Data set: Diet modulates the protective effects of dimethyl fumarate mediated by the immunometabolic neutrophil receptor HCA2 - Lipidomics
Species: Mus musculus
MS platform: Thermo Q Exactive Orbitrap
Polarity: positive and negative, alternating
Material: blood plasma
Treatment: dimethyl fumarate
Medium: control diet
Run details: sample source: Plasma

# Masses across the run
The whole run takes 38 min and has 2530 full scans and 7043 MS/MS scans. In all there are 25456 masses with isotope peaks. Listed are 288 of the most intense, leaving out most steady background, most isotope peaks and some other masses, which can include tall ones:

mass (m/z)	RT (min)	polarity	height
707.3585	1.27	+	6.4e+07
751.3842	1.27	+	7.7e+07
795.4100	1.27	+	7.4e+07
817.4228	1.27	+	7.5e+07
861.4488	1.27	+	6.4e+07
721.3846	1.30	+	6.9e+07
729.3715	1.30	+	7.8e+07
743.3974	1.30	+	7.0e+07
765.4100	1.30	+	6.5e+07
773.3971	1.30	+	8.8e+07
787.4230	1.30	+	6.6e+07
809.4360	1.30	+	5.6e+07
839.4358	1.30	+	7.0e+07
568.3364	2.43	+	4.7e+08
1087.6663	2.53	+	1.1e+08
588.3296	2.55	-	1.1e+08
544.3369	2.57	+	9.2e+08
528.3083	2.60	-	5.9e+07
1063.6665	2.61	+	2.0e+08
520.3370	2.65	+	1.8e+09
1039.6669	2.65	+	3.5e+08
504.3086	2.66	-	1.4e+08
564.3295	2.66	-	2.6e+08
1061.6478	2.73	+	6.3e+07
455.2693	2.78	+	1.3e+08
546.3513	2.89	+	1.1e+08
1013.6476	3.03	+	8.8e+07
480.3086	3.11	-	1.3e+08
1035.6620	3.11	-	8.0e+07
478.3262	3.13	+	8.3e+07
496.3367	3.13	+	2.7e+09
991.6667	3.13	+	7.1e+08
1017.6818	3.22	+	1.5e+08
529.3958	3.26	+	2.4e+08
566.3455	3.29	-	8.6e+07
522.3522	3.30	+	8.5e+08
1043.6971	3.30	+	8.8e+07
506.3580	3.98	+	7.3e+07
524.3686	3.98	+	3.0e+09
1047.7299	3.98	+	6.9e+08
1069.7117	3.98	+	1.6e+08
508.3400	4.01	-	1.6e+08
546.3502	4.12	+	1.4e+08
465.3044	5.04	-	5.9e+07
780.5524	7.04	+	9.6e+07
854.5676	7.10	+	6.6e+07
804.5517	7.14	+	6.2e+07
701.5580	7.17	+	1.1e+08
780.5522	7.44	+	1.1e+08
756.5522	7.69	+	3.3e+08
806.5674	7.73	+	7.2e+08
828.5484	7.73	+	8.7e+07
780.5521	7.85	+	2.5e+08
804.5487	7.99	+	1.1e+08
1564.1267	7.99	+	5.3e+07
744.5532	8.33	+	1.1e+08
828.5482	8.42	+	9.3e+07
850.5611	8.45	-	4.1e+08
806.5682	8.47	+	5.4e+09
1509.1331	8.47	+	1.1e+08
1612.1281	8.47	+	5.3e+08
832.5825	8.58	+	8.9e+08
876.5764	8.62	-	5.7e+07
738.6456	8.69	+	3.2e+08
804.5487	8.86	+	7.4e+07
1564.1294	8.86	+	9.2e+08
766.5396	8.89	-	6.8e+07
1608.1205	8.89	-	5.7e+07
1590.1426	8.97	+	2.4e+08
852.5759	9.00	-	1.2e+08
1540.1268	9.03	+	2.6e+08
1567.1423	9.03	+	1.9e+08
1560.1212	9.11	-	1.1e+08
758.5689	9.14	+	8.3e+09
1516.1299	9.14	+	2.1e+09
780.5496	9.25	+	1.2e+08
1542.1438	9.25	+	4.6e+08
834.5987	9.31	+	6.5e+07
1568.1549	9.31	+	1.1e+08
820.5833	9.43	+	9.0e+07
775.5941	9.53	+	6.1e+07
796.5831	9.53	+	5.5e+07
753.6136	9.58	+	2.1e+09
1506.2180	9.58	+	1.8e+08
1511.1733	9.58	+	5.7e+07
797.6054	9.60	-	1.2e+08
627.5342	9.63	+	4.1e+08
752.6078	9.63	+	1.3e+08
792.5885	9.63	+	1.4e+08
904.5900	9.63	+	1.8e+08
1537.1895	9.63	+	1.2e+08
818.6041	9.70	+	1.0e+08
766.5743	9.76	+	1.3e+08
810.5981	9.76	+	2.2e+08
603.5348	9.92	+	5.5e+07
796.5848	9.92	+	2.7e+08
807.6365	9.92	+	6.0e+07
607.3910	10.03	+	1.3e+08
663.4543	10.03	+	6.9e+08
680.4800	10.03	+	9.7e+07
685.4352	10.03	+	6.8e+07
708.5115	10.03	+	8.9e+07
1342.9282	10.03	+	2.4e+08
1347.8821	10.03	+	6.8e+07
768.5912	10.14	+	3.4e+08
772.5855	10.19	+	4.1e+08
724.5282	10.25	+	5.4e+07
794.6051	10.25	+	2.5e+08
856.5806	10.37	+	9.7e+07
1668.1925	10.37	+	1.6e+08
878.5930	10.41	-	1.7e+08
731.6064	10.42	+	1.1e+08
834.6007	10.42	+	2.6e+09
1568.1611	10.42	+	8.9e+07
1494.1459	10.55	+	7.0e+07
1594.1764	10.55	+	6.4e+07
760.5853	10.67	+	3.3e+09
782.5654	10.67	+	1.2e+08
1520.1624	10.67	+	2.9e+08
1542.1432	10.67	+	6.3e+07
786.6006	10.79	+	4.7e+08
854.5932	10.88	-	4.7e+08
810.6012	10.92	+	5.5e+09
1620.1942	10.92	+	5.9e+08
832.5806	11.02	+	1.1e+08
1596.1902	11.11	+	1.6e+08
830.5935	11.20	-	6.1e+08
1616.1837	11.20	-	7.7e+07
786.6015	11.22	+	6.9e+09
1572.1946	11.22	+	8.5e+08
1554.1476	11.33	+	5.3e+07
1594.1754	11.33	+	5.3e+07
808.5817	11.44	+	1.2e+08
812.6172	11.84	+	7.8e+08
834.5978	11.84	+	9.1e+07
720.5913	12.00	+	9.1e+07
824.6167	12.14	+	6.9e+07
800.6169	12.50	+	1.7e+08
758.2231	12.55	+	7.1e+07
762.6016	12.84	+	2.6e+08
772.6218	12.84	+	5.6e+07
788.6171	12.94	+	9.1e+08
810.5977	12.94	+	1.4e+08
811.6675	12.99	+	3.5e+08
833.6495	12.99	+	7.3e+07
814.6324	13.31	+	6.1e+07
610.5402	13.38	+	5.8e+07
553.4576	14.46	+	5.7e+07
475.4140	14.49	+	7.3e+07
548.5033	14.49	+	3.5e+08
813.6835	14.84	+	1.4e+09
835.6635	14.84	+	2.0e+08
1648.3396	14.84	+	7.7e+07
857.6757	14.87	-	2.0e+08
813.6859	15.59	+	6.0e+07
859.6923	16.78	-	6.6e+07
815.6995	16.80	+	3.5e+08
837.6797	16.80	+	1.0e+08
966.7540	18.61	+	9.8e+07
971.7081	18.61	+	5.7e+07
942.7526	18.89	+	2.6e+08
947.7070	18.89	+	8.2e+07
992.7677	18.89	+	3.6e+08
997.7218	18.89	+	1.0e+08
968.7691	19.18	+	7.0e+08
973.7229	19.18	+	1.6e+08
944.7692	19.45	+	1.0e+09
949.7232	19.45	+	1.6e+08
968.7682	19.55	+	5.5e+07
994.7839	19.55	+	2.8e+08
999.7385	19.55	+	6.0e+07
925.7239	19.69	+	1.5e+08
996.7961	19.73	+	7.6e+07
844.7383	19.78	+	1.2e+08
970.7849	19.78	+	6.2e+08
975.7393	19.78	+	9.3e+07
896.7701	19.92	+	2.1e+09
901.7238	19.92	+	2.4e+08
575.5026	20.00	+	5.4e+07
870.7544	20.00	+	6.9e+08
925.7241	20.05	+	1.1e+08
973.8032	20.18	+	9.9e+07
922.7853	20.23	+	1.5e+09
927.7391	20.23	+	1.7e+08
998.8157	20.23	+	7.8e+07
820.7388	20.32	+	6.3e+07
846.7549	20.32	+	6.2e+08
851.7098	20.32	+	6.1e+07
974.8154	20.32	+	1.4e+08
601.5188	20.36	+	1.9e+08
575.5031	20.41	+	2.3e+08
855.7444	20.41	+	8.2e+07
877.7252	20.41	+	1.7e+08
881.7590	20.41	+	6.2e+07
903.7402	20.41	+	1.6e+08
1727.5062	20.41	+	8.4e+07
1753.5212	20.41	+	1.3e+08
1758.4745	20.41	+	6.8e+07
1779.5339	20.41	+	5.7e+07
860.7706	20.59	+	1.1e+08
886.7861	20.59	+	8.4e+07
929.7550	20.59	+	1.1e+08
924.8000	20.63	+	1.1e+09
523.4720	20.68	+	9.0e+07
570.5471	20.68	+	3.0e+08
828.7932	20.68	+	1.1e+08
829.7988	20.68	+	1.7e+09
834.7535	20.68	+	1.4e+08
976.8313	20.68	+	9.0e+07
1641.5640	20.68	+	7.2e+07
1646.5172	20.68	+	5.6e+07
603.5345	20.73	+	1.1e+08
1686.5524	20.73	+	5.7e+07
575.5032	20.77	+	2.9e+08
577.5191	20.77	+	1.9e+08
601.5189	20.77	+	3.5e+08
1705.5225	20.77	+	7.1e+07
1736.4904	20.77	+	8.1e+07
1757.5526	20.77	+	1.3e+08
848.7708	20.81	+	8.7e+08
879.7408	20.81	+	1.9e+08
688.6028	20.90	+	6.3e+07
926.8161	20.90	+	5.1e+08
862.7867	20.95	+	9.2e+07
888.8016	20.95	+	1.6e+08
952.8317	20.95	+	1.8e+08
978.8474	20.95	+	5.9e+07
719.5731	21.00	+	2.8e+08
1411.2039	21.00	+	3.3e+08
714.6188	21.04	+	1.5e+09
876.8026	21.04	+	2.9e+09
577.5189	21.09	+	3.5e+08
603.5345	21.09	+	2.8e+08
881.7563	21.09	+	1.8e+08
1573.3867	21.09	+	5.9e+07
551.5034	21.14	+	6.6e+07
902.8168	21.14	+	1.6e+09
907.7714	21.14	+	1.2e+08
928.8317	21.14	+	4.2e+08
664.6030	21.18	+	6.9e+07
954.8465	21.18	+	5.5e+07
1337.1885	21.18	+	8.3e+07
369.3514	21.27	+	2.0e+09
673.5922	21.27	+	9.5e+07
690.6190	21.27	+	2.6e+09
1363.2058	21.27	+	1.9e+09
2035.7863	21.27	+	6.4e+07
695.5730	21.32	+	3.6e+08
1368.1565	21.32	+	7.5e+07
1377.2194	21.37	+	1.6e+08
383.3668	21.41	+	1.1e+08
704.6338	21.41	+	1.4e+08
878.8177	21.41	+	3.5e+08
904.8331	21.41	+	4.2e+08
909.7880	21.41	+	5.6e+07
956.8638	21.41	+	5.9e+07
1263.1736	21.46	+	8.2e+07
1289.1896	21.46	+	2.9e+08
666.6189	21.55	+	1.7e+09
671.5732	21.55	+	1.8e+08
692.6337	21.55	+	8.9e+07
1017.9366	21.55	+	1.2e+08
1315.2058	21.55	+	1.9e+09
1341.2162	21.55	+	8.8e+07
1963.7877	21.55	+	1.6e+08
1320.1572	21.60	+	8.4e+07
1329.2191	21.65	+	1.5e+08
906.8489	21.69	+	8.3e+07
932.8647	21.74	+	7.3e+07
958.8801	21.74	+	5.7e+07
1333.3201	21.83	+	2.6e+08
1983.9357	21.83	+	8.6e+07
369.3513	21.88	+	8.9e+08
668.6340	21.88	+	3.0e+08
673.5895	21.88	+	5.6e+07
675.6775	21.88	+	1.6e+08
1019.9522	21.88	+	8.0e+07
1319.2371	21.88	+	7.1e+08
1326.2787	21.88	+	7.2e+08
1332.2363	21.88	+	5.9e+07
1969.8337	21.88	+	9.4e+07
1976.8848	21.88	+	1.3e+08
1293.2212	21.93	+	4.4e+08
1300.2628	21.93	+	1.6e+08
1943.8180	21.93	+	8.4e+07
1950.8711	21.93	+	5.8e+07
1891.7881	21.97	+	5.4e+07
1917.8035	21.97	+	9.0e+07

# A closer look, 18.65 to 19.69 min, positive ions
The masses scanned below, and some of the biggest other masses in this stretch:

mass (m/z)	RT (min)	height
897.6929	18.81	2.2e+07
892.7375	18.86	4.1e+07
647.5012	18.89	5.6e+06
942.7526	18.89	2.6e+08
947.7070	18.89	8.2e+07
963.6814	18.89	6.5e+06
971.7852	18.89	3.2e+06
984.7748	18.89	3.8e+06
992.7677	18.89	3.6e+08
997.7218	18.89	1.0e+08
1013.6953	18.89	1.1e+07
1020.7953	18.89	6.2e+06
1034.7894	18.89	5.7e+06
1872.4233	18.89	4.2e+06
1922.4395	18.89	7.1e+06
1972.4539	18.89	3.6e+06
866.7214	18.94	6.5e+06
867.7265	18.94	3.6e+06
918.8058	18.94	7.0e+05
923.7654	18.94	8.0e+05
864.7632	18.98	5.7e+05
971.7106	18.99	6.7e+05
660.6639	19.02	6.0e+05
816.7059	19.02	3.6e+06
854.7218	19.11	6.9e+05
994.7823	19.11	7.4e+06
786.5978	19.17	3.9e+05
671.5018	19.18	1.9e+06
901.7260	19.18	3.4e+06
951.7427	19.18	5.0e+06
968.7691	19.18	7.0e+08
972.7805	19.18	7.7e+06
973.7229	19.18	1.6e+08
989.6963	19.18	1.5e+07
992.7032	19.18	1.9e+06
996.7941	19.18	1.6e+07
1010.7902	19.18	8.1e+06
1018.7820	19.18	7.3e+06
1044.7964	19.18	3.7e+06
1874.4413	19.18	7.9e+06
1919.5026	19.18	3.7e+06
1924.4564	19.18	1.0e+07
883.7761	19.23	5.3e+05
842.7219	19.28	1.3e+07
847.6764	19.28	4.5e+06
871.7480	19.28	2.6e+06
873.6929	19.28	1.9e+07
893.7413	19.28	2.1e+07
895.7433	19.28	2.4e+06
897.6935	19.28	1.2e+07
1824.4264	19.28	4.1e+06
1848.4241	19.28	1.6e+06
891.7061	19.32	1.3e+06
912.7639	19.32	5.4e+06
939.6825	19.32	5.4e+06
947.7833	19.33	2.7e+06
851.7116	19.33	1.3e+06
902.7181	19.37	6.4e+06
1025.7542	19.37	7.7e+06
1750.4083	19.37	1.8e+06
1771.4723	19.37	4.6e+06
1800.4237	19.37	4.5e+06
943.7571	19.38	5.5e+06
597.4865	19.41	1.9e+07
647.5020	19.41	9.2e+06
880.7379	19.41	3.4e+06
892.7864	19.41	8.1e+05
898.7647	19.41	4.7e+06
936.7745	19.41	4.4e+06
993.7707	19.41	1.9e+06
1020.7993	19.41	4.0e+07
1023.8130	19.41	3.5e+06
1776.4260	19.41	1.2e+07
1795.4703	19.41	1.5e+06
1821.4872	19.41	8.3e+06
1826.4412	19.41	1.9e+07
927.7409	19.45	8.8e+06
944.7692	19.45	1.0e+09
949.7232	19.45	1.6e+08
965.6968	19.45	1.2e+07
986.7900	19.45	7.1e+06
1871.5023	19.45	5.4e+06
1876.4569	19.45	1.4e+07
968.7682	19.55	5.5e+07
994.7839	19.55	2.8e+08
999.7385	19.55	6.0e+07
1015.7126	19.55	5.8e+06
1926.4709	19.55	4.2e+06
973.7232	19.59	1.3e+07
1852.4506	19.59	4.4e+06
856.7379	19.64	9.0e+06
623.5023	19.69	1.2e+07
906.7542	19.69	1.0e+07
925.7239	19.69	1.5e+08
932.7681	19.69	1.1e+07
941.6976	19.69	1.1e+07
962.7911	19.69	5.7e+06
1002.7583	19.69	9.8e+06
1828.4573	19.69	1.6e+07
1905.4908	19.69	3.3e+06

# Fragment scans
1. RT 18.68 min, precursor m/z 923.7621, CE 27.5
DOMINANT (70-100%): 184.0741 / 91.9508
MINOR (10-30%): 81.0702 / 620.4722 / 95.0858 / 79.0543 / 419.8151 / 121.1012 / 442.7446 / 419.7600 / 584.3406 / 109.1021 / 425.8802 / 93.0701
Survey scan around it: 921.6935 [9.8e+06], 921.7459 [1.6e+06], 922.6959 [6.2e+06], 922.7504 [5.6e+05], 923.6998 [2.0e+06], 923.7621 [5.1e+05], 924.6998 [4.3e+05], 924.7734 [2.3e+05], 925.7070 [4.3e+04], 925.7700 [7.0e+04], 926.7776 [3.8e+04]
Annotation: Fragments with one fitting formula: 121.1012 C9H13+, 109.1021 C8H13+, 95.0858 C7H11+, 93.0701 C7H9+, 81.0702 C6H9+, 79.0543 C6H7+. The spectrum may be mixed.

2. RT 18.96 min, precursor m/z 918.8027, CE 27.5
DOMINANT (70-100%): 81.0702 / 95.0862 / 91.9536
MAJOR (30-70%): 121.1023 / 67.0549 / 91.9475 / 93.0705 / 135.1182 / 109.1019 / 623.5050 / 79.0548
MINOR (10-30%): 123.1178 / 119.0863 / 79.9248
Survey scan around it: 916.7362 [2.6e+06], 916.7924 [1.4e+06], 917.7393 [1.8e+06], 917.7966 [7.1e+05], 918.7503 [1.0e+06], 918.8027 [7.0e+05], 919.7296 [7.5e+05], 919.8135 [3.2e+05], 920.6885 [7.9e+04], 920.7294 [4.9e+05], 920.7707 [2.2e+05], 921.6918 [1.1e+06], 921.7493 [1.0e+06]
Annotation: Ion formula probably C57H106NO7+. What was isolated is the M+2 isotope of that ion. Estimated probability 0.67. The spectrum may be mixed.

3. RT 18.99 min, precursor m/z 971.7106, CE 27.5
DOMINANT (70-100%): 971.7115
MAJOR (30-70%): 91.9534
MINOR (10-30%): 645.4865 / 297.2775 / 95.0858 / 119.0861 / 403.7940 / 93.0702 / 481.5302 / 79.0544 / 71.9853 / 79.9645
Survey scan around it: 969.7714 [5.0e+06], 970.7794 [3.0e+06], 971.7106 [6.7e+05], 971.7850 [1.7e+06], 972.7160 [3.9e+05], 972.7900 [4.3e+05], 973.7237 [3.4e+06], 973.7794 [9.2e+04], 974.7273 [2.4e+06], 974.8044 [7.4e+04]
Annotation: Composition C63H96NaO6+; not identified further. Another ion of the same compound would help confirm this. The spectrum may be mixed.

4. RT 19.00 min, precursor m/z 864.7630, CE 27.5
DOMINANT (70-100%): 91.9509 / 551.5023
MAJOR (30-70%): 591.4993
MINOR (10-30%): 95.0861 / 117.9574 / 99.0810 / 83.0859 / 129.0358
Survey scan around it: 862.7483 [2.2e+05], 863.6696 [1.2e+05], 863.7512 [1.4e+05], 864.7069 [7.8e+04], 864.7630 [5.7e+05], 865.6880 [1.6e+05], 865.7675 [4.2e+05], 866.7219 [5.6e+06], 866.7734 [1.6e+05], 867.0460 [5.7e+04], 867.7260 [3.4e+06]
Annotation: Fragments with one fitting formula: 95.0861 C7H11+, 83.0859 C6H11+.

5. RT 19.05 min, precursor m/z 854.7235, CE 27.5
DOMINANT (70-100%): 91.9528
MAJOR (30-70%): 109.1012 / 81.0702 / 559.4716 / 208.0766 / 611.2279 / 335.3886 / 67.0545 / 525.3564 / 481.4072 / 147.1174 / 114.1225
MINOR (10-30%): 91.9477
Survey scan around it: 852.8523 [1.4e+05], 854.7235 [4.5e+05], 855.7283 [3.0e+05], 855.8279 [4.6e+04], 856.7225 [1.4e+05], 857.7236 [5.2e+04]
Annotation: Ion formula probably C54H96NO6+. Much of the strong signal is not assigned to this ion.

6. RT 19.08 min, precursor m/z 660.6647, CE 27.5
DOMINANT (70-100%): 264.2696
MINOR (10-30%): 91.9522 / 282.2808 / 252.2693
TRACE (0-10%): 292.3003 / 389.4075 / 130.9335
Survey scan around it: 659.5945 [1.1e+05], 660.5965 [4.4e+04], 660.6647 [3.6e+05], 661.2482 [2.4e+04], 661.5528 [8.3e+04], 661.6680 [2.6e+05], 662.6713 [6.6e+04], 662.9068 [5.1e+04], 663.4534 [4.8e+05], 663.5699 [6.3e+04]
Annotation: Fragments are those of a ceramide. Mass fits Cer 18:1;O2/26:0, C44H87NO3, as [M+H-H2O]+.
Peaks:
  252.2693: C17H34N+
  264.2696: C18H34N+
  282.2808: C18H36NO+
  292.3003: C20H38N+

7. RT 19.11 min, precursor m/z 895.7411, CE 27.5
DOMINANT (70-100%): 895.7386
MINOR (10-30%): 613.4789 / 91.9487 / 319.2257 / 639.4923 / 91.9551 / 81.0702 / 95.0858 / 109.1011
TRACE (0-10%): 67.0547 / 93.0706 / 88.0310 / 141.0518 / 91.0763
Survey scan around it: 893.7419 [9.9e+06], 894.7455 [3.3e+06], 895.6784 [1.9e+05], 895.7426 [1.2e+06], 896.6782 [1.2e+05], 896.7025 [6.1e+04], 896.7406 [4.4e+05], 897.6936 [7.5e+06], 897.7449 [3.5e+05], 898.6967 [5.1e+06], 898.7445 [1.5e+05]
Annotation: Ion formula probably C55H100NaO7+.
Peaks:
  67.0547: C5H7+
  81.0702: C6H9+
  88.0310: C7H4+•
  91.0763: C4H11O2+
  93.0706: C7H9+
  95.0858: C7H11+
  109.1011: C8H13+
  141.0518: C5H10NaO3+
  613.4789: C37H66NaO5+
  895.7386: C55H100NaO7+ precursor

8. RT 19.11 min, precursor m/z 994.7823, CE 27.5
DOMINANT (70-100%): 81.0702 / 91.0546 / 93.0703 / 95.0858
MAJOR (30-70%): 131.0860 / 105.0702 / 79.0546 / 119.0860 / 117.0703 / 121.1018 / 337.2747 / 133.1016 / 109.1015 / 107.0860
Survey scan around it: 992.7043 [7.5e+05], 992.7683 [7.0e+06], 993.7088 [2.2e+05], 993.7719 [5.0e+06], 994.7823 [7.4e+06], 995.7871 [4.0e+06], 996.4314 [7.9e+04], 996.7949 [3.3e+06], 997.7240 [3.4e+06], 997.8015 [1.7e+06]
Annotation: Ion formula probably C65H104NO6+.
Peaks:
  79.0546: C6H7+
  81.0702: C6H9+
  91.0546: C7H7+
  93.0703: C7H9+
  95.0858: C7H11+
  105.0702: C8H9+
  107.0860: C8H11+
  109.1015: C8H13+
  117.0703: C9H9+
  119.0860: C9H11+
  121.1018: C9H13+
  131.0860: C10H11+
  133.1016: C10H13+
  337.2747: C21H37O3+

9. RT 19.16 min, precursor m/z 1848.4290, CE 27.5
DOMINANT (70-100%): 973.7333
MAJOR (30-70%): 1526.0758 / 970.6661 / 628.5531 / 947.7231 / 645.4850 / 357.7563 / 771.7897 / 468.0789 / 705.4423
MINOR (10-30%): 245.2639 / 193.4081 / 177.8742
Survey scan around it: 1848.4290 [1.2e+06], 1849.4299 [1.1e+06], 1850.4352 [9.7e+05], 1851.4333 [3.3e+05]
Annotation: Ion formula probably C120H192NaO12+. Another ion of the same compound would help confirm this. Much of the strong signal is not assigned to this ion.

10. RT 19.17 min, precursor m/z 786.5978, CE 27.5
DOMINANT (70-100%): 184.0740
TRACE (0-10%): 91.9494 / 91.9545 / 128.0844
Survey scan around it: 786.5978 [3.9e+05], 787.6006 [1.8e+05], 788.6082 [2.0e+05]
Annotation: Ion formula probably C44H85NO8P+. Estimated probability 0.86. Likely class: Glycerophospholipids.
Peaks:
  184.0740: C5H15NO4P+

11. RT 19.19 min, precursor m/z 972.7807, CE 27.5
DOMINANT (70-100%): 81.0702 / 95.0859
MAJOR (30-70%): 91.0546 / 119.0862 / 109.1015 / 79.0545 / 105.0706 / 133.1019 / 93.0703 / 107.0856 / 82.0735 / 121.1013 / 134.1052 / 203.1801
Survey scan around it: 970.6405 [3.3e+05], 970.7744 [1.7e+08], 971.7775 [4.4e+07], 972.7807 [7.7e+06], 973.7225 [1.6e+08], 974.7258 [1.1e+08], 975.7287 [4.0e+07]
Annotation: Fragments with one fitting formula: 133.1019 C10H13+, 121.1013 C9H13+, 119.0862 C9H11+, 109.1015 C8H13+, 107.0856 C8H11+, 105.0706 C8H9+, 95.0859 C7H11+, 93.0703 C7H9+, 91.0546 C7H7+, 81.0702 C6H9+, 79.0545 C6H7+. Often a marker: 91.0546 (benzyl or tropylium); isomers are possible.

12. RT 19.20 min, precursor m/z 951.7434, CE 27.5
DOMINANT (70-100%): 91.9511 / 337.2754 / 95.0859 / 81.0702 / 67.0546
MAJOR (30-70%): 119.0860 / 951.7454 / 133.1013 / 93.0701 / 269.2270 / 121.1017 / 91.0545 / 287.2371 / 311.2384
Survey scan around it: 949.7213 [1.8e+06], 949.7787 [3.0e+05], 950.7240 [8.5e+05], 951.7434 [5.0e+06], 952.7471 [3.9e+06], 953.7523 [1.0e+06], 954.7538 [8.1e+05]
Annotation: Ion formula probably C63H99O6+. Estimated probability 0.59.
Peaks:
  67.0546: C5H7+
  81.0702: C6H9+
  91.0545: C7H7+
  93.0701: C7H9+
  95.0859: C7H11+
  119.0860: C9H11+
  121.1017: C9H13+
  133.1013: C10H13+
  269.2270: C20H29+
  287.2371: C20H31O+
  311.2384: C22H31O+
  337.2754: C21H37O3+
  951.7454: C63H99O6+ precursor

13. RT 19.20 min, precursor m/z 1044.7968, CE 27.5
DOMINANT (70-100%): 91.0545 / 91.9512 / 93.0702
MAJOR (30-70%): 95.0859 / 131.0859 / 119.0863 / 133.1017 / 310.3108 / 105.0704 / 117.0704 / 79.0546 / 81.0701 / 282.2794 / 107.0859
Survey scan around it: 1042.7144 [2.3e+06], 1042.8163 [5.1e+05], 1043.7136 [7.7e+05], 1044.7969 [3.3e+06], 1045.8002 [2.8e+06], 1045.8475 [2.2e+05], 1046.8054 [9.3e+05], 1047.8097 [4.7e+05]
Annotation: Fragments with one fitting formula: 133.1017 C10H13+, 131.0859 C10H11+, 119.0863 C9H11+, 117.0704 C9H9+, 107.0859 C8H11+, 105.0704 C8H9+, 95.0859 C7H11+, 93.0702 C7H9+, 91.0545 C7H7+, 81.0701 C6H9+, 79.0546 C6H7+. Often a marker: 91.0545 (benzyl or tropylium); isomers are possible.

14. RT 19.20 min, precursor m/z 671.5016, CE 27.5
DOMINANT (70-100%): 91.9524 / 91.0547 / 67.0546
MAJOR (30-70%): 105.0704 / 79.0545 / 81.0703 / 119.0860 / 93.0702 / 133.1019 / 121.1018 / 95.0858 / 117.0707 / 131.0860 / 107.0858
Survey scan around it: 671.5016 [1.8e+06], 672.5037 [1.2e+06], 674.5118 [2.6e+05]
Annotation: Ion formula probably C45H67O4+. Estimated probability 0.83.
Peaks:
  67.0546: C5H7+
  79.0545: C6H7+
  81.0703: C6H9+
  91.0547: C7H7+
  93.0702: C7H9+
  95.0858: C7H11+
  105.0704: C8H9+
  107.0858: C8H11+
  117.0707: C9H9+
  119.0860: C9H11+
  121.1018: C9H13+
  131.0860: C10H11+
  133.1019: C10H13+

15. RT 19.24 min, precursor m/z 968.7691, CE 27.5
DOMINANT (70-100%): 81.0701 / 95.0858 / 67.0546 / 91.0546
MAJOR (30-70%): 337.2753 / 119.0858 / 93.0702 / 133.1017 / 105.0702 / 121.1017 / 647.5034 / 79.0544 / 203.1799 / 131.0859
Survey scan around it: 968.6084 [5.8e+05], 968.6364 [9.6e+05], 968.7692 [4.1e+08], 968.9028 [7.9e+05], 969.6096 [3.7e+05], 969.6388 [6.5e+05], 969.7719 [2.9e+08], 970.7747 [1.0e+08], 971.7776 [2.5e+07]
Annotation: Elutes with scan 12, and the two masses fit one molecule, C63H98O6, as [M+H]+ there and [M+NH4]+ here. Lipid: TG 60:12 (C63H98O6, [M+NH4]+).
Peaks:
  67.0546: C5H7+
  79.0544: C6H7+
  81.0701: C6H9+
  91.0546: C7H7+
  93.0702: C7H9+
  95.0858: C7H11+
  105.0702: C8H9+
  119.0858: C9H11+
  121.1017: C9H13+
  131.0859: C10H11+
  133.1017: C10H13+
  203.1799: C15H23+
  337.2753: C21H37O3+
  647.5034: C43H67O4+

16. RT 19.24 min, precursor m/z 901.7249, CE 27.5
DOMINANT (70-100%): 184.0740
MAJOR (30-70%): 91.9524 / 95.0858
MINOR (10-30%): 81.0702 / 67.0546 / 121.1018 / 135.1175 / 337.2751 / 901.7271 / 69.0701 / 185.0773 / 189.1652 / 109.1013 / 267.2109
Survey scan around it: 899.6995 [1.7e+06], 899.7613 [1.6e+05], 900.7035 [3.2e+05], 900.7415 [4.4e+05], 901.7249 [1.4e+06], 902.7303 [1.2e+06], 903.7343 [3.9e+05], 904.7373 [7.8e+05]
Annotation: Fragments with one fitting formula: 135.1175 C10H15+, 121.1018 C9H13+, 109.1013 C8H13+, 95.0858 C7H11+, 81.0702 C6H9+, 69.0701 C5H9+, 67.0546 C5H7+.

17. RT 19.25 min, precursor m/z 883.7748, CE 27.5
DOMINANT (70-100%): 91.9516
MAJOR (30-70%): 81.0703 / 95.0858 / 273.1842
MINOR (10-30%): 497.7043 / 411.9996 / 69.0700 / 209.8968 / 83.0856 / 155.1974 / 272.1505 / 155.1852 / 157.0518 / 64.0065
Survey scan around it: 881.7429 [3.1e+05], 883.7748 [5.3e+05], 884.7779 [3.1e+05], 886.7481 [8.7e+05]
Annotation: Ion formula probably C53H104NO8+. What was isolated is the M+1 isotope of that ion.

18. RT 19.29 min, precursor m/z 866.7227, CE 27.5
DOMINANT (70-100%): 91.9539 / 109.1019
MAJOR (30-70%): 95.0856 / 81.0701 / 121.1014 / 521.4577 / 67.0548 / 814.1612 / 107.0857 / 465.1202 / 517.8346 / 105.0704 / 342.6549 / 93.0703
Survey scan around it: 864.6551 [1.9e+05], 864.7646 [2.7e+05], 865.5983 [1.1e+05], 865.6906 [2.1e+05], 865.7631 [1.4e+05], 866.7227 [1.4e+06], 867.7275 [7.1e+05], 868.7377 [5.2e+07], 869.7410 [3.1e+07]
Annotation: Ion formula probably C55H96NO6+. Estimated probability 0.74.
Peaks:
  67.0548: C5H7+
  81.0701: C6H9+
  93.0703: C7H9+
  95.0856: C7H11+
  105.0704: C8H9+
  107.0857: C8H11+
  109.1019: C8H13+
  121.1014: C9H13+
  521.4577: C33H61O4+

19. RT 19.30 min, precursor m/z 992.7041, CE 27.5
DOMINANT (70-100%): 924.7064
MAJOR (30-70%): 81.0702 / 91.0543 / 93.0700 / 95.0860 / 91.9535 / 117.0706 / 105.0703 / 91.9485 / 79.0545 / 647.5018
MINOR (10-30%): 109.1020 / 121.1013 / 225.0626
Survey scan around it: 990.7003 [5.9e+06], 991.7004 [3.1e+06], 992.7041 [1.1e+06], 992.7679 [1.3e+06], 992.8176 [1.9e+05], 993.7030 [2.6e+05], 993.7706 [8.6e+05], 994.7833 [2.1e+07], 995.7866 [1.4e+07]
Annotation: Fragments with one fitting formula: 121.1013 C9H13+, 117.0706 C9H9+, 109.1020 C8H13+, 105.0703 C8H9+, 95.0860 C7H11+, 93.0700 C7H9+, 91.0543 C7H7+, 81.0702 C6H9+, 79.0545 C6H7+. Often a marker: 91.0543 (benzyl or tropylium); isomers are possible. The spectrum may be mixed.

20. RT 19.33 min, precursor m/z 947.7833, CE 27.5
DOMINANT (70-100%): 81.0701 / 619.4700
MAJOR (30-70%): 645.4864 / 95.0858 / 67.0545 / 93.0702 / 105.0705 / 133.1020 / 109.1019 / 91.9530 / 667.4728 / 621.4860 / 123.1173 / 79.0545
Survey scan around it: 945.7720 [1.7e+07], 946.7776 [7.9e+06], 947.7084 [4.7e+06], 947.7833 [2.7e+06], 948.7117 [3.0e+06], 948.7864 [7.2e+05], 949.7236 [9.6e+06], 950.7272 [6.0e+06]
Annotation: Ion formula probably C60H103N2O6+. Another ion of the same compound would help confirm this. Estimated probability 0.75. The spectrum may be mixed.
Peaks:
  67.0545: C5H7+
  79.0545: C6H7+
  81.0701: C6H9+
  93.0702: C7H9+
  95.0858: C7H11+
  105.0705: C8H9+
  109.1019: C8H13+
  123.1173: C9H15+
  133.1020: C10H13+
  667.4728: C40H63N2O6+

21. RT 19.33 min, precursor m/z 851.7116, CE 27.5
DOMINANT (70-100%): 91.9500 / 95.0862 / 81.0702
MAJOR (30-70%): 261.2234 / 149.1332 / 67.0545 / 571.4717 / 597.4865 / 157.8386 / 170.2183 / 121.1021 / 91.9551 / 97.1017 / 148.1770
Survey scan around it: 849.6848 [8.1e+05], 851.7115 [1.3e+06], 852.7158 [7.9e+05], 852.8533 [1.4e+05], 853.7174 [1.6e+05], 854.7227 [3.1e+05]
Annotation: Ion formula probably C55H95O6+. Estimated probability 0.65.
Peaks:
  67.0545: C5H7+
  81.0702: C6H9+
  95.0862: C7H11+
  97.1017: C7H13+
  121.1021: C9H13+
  149.1332: C11H17+
  261.2234: C18H29O+
  571.4717: C37H63O4+
  597.4865: C39H65O4+

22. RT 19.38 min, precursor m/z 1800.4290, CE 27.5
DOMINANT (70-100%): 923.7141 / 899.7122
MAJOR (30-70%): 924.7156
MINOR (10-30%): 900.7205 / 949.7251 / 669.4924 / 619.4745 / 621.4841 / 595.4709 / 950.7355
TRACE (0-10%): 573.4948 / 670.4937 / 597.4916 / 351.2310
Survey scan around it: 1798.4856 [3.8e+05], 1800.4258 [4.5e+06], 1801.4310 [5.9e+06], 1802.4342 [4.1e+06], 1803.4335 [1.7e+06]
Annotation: Ion formula probably C116H192NaO12+. Another ion of the same compound would help confirm this. Much of the strong signal is not assigned to this ion.

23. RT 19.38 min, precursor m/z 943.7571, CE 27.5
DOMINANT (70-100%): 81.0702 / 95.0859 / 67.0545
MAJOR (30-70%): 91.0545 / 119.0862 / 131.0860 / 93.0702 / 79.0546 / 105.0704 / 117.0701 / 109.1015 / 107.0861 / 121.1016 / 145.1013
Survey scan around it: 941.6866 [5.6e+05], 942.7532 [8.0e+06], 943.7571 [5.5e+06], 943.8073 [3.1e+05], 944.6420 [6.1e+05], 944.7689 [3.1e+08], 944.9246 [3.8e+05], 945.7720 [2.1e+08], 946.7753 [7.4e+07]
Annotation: Ion formula probably C61H100NO6+.

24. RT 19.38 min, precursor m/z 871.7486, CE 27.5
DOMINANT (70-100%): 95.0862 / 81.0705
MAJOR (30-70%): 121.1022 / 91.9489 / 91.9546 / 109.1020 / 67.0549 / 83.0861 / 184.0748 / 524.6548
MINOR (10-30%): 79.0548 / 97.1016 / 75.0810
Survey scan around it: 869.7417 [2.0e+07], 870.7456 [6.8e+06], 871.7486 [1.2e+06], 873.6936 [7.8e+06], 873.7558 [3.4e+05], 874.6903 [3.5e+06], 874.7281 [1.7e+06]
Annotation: Fragments with one fitting formula: 121.1022 C9H13+, 109.1020 C8H13+, 97.1016 C7H13+, 95.0862 C7H11+, 83.0861 C6H11+, 81.0705 C6H9+, 79.0548 C6H7+, 75.0810 C4H11O+, 67.0549 C5H7+.

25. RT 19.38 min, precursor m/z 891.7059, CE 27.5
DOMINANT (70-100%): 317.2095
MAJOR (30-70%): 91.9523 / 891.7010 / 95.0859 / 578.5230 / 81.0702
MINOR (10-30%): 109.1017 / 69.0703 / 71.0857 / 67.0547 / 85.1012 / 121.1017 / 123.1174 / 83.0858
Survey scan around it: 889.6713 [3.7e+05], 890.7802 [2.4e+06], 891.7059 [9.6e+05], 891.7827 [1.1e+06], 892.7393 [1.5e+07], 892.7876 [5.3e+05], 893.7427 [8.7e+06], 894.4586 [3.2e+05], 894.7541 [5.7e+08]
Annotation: Fragments with one fitting formula: 123.1174 C9H15+, 121.1017 C9H13+, 109.1017 C8H13+, 95.0859 C7H11+, 85.1012 C6H13+, 83.0858 C6H11+, 81.0702 C6H9+, 71.0857 C5H11+, 69.0703 C5H9+, 67.0547 C5H7+. The spectrum may be mixed.

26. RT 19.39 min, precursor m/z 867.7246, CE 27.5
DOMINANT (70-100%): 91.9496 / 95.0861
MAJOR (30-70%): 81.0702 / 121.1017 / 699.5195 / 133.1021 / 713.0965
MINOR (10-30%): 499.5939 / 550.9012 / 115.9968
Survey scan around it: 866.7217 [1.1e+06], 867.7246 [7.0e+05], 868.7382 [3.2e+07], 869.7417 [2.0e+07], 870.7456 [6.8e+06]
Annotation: Ion formula probably C55H96NO6+. What was isolated is the M+1 isotope of that ion.

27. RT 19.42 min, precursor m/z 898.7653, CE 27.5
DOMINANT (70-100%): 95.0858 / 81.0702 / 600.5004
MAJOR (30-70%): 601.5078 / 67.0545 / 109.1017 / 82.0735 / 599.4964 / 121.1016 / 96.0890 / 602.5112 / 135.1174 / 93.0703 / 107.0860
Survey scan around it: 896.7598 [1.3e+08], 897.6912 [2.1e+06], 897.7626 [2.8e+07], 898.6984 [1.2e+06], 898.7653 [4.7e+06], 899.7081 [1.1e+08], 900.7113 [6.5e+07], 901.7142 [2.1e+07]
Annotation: Fragments with one fitting formula: 135.1174 C10H15+, 121.1016 C9H13+, 109.1017 C8H13+, 107.0860 C8H11+, 95.0858 C7H11+, 93.0703 C7H9+, 81.0702 C6H9+, 67.0545 C5H7+.

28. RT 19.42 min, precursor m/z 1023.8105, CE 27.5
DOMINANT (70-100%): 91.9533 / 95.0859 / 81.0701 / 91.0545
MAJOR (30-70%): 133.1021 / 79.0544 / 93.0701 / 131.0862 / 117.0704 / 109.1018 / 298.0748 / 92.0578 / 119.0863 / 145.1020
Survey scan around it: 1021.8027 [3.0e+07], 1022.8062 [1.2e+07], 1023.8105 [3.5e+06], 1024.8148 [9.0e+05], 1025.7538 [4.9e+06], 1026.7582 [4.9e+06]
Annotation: Composition C66H107N2O6+; not identified further. Another ion of the same compound would help confirm this. Estimated probability 0.93.
Peaks:
  79.0544: C6H7+
  81.0701: C6H9+
  91.0545: C7H7+
  93.0701: C7H9+
  95.0859: C7H11+
  109.1018: C8H13+
  117.0704: C9H9+
  119.0863: C9H11+
  131.0862: C10H11+
  133.1021: C10H13+
  145.1020: C11H13+
  298.0748: C19H10N2O2+•

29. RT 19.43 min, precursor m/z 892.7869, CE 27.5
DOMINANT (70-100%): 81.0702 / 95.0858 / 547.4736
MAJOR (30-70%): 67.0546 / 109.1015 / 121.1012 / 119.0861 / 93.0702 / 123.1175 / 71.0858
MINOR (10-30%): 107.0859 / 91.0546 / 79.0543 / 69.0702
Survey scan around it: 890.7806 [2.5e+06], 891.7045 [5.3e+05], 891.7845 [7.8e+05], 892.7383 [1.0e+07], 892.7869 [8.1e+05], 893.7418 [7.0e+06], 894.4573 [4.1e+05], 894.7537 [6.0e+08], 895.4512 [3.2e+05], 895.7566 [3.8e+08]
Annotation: Ion formula probably C55H104NO7+. The spectrum may be mixed.

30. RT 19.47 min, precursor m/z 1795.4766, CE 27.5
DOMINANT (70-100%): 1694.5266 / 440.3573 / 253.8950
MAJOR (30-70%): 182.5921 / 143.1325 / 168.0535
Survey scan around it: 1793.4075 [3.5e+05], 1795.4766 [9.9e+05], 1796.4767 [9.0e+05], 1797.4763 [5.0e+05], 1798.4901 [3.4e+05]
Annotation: Composition C116H196NO12+; not identified further. Another ion of the same compound would help confirm this. Much of the strong signal is not assigned to this ion.

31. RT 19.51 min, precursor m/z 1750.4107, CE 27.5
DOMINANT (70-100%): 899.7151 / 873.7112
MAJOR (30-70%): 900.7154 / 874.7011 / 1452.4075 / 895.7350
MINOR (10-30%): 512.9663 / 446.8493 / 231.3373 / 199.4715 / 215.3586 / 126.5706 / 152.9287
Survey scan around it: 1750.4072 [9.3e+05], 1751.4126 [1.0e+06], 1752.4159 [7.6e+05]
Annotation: Ion formula probably C114H189O12+. Another ion of the same compound would help confirm this. Much of the strong signal is not assigned to this ion.

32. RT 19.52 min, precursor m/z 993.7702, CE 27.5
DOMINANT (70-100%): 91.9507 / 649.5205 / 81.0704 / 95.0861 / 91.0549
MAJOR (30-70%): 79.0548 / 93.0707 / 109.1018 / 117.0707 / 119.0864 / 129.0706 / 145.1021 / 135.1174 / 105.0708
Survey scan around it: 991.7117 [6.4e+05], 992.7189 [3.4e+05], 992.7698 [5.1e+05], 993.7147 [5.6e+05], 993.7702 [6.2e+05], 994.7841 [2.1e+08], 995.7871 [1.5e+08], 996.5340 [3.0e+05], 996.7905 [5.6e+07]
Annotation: Ion formula probably C65H102NO6+. What was isolated is the M+1 isotope of that ion. Estimated probability 0.67.

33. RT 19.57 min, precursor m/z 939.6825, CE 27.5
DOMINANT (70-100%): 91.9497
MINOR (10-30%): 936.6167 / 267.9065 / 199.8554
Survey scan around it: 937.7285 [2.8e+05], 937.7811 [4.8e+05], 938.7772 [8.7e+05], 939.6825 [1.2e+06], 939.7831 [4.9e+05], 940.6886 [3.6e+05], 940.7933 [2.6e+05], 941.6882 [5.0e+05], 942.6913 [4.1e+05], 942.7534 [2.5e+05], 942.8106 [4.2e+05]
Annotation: Composition C59H96KO6+; not identified further. Another ion of the same compound would help confirm this. Much of the strong signal is not assigned to this ion.

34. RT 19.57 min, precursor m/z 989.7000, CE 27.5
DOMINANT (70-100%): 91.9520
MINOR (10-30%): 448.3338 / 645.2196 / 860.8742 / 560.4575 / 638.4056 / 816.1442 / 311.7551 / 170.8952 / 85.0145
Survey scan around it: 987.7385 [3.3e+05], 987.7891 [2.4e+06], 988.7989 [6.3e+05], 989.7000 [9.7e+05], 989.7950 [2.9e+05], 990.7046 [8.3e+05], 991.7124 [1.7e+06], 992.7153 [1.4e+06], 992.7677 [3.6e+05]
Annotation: This mass peaks at the same time as that of scan 15, and together they fit one molecule, C63H98O6, as [M+NH4]+ there and [M+K]+ here. So this ion is probably C63H98KO6+.

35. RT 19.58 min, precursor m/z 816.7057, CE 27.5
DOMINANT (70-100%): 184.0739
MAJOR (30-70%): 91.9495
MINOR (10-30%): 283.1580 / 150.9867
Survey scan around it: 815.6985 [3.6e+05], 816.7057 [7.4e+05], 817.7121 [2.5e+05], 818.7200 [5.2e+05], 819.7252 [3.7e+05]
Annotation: Probably SM 42:1;O2, C47H95N2O6P, as [M+H]+. What was isolated is the M+1 isotope of that ion. Estimated probability 0.81.

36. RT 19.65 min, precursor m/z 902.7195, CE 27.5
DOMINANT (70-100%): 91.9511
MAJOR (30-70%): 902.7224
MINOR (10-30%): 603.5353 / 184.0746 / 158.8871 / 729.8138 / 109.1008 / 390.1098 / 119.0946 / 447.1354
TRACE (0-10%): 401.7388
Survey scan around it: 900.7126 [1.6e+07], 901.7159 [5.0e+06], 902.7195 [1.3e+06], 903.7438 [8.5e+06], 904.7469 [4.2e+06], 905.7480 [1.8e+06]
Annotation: Composition C56H97NNaO6+; not identified further. Another ion of the same compound would help confirm this.

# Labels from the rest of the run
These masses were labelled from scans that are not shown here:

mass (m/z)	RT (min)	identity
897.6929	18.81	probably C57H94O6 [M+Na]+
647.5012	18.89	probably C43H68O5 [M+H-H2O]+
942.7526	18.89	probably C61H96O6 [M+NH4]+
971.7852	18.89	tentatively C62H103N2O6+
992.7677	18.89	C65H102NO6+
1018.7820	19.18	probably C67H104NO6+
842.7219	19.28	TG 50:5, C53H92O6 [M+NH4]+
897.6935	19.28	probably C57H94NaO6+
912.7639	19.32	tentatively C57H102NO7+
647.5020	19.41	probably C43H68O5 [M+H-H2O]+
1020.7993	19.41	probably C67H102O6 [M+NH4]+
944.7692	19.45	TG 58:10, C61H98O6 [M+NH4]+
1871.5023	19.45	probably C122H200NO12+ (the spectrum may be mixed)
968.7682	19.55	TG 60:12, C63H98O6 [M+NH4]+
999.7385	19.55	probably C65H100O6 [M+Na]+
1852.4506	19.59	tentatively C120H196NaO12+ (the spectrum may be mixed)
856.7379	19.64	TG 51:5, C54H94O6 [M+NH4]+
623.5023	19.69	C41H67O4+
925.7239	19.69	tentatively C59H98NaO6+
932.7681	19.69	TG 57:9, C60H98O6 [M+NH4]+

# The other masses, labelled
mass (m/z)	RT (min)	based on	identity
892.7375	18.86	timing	probably [M+NH4]+ of the molecule that gives 897.6929 (C57H94O6)
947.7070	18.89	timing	probably [M+Na]+ of the molecule that gives 942.7526 (C61H96O6)
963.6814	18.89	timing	probably [M+K]+ of the molecule that gives 942.7526 (C61H96O6)
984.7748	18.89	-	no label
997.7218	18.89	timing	probably [M+Na]+ of the molecule that gives 992.7677 (C65H98O6)
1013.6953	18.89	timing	probably [M+K]+ of the molecule that gives 992.7677 (C65H98O6)
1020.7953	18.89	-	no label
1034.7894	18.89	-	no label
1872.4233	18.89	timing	probably [2M+Na]+ of the molecule that gives 942.7526 (C61H96O6)
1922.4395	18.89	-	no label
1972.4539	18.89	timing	probably [2M+Na]+ of the molecule that gives 992.7677 (C65H98O6)
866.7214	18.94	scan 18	tentatively C55H96NO6+
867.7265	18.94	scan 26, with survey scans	probably an isotope peak of 866.7214
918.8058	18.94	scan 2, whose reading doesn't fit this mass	no label
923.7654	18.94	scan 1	no label
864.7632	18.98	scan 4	no label
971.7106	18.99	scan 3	probably C63H96NaO6+ (the spectrum may be mixed)
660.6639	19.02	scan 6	Cer 18:1;O2/26:0, C44H87NO3 [M+H-H2O]+
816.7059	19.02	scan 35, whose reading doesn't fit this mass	no label
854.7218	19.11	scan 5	tentatively C54H96NO6+ (the spectrum may be mixed)
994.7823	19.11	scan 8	tentatively C65H104NO6+
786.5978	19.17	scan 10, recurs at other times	tentatively C44H85NO8P+ (perhaps background, or a peak's tail)
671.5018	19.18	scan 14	tentatively C45H67O4+
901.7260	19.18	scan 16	no label
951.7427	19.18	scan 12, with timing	probably [M+H]+ of the molecule that gives 968.7691 (TG 60:12)
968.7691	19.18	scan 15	TG 60:12, C63H98O6 [M+NH4]+
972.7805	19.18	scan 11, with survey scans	probably an isotope peak of 968.7691
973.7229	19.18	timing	probably [M+Na]+ of the molecule that gives 968.7691 (TG 60:12)
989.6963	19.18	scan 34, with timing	probably [M+K]+ of the molecule that gives 968.7691 (TG 60:12)
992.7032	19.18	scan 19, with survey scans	probably an isotope peak of 989.6963
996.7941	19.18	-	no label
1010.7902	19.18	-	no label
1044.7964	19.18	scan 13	no label
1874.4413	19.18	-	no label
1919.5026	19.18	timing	probably [2M+NH4]+ of the molecule that gives 968.7691 (TG 60:12)
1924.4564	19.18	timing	probably [2M+Na]+ of the molecule that gives 968.7691 (TG 60:12)
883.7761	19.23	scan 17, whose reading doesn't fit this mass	no label
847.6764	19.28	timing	probably [M+Na]+ of the molecule that gives 842.7219 (TG 50:5)
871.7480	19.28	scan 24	no label
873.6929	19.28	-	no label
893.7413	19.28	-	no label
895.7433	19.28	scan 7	tentatively C55H100NaO7+
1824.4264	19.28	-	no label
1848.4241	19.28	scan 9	tentatively C120H192NaO12+ (the spectrum may be mixed)
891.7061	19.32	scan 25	no label
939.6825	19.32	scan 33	probably C59H96KO6+ (the spectrum may be mixed)
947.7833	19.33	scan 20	tentatively C60H103N2O6+ (the spectrum may be mixed)
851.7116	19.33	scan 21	tentatively C55H95O6+
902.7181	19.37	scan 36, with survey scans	probably an isotope peak of 899.7081, and not the ion that its scan alone suggests
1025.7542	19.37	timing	probably [M+Na]+ of the molecule that gives 1020.7993 (C67H102O6)
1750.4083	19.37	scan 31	tentatively C114H189O12+ (the spectrum may be mixed)
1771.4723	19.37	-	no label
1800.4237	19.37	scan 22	tentatively C116H192NaO12+ (the spectrum may be mixed)
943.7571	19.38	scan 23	perhaps an isotope peak of C61H100NO6+
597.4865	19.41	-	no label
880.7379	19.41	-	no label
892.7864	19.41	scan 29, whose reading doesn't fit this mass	no label
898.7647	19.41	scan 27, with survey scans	probably an isotope peak of 894.7538
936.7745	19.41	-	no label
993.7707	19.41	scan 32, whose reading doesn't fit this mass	no label
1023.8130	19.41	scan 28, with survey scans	probably an isotope peak of 1020.7993, and not the ion that its scan alone suggests
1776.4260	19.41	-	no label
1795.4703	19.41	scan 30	probably C116H196NO12+ (the spectrum may be mixed)
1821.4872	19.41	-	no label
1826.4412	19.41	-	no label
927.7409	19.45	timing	probably [M+H]+ of the molecule that gives 944.7692 (TG 58:10)
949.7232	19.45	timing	probably [M+Na]+ of the molecule that gives 944.7692 (TG 58:10)
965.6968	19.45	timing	probably [M+K]+ of the molecule that gives 944.7692 (TG 58:10)
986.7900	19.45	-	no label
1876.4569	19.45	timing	probably [2M+Na]+ of the molecule that gives 944.7692 (TG 58:10)
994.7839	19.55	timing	probably [M+NH4]+ of the molecule that gives 999.7385 (C65H100O6)
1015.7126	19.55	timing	probably [M+K]+ of the molecule that gives 999.7385 (C65H100O6)
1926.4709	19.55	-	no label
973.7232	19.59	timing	probably [M+Na]+ of the molecule that gives 968.7682 (TG 60:12)
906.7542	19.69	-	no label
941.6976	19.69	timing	probably [M+K]+ of the molecule that gives 925.7239 (tentatively C59H98O6)
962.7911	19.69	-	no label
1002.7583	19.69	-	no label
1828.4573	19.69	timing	probably [2M+Na]+ of the molecule that gives 925.7239 (tentatively C59H98O6)
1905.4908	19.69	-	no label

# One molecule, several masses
- At 18.81 min, 2 masses probably come from one molecule, C57H94O6: 897.6929 [M+Na]+ and 892.7375 [M+NH4]+.
- At 18.89 min, 4 masses probably come from one molecule, C61H96O6: 942.7526 [M+NH4]+, 947.7070 [M+Na]+, 963.6814 [M+K]+ and 1872.4233 [2M+Na]+.
- At 18.89 min, 4 masses probably come from one molecule, C65H98O6: 992.7677 [M+NH4]+, 997.7218 [M+Na]+, 1013.6953 [M+K]+ and 1972.4539 [2M+Na]+.
- At 19.18 min, 6 masses probably come from one molecule, TG 60:12 (C63H98O6): 968.7691 [M+NH4]+, 951.7427 [M+H]+, 973.7229 [M+Na]+, 989.6963 [M+K]+, 1924.4564 [2M+Na]+ and 1919.5026 [2M+NH4]+.
- At 19.28 min, 2 masses probably come from one molecule, TG 50:5 (C53H92O6): 842.7219 [M+NH4]+ and 847.6764 [M+Na]+.
- At 19.41 min, 2 masses probably come from one molecule, C67H102O6: 1020.7993 [M+NH4]+ and 1025.7542 [M+Na]+.
- At 19.45 min, 5 masses probably come from one molecule, TG 58:10 (C61H98O6): 944.7692 [M+NH4]+, 927.7409 [M+H]+, 949.7232 [M+Na]+, 965.6968 [M+K]+ and 1876.4569 [2M+Na]+.
- At 19.55 min, 2 masses probably come from one molecule, TG 60:12 (C63H98O6): 968.7682 [M+NH4]+ and 973.7232 [M+Na]+.
- At 19.55 min, 3 masses probably come from one molecule, C65H100O6: 999.7385 [M+Na]+, 994.7839 [M+NH4]+ and 1015.7126 [M+K]+.
- At 19.69 min, 3 masses probably come from one molecule, C59H98O6: 925.7239 [M+Na]+, 941.6976 [M+K]+ and 1828.4573 [2M+Na]+.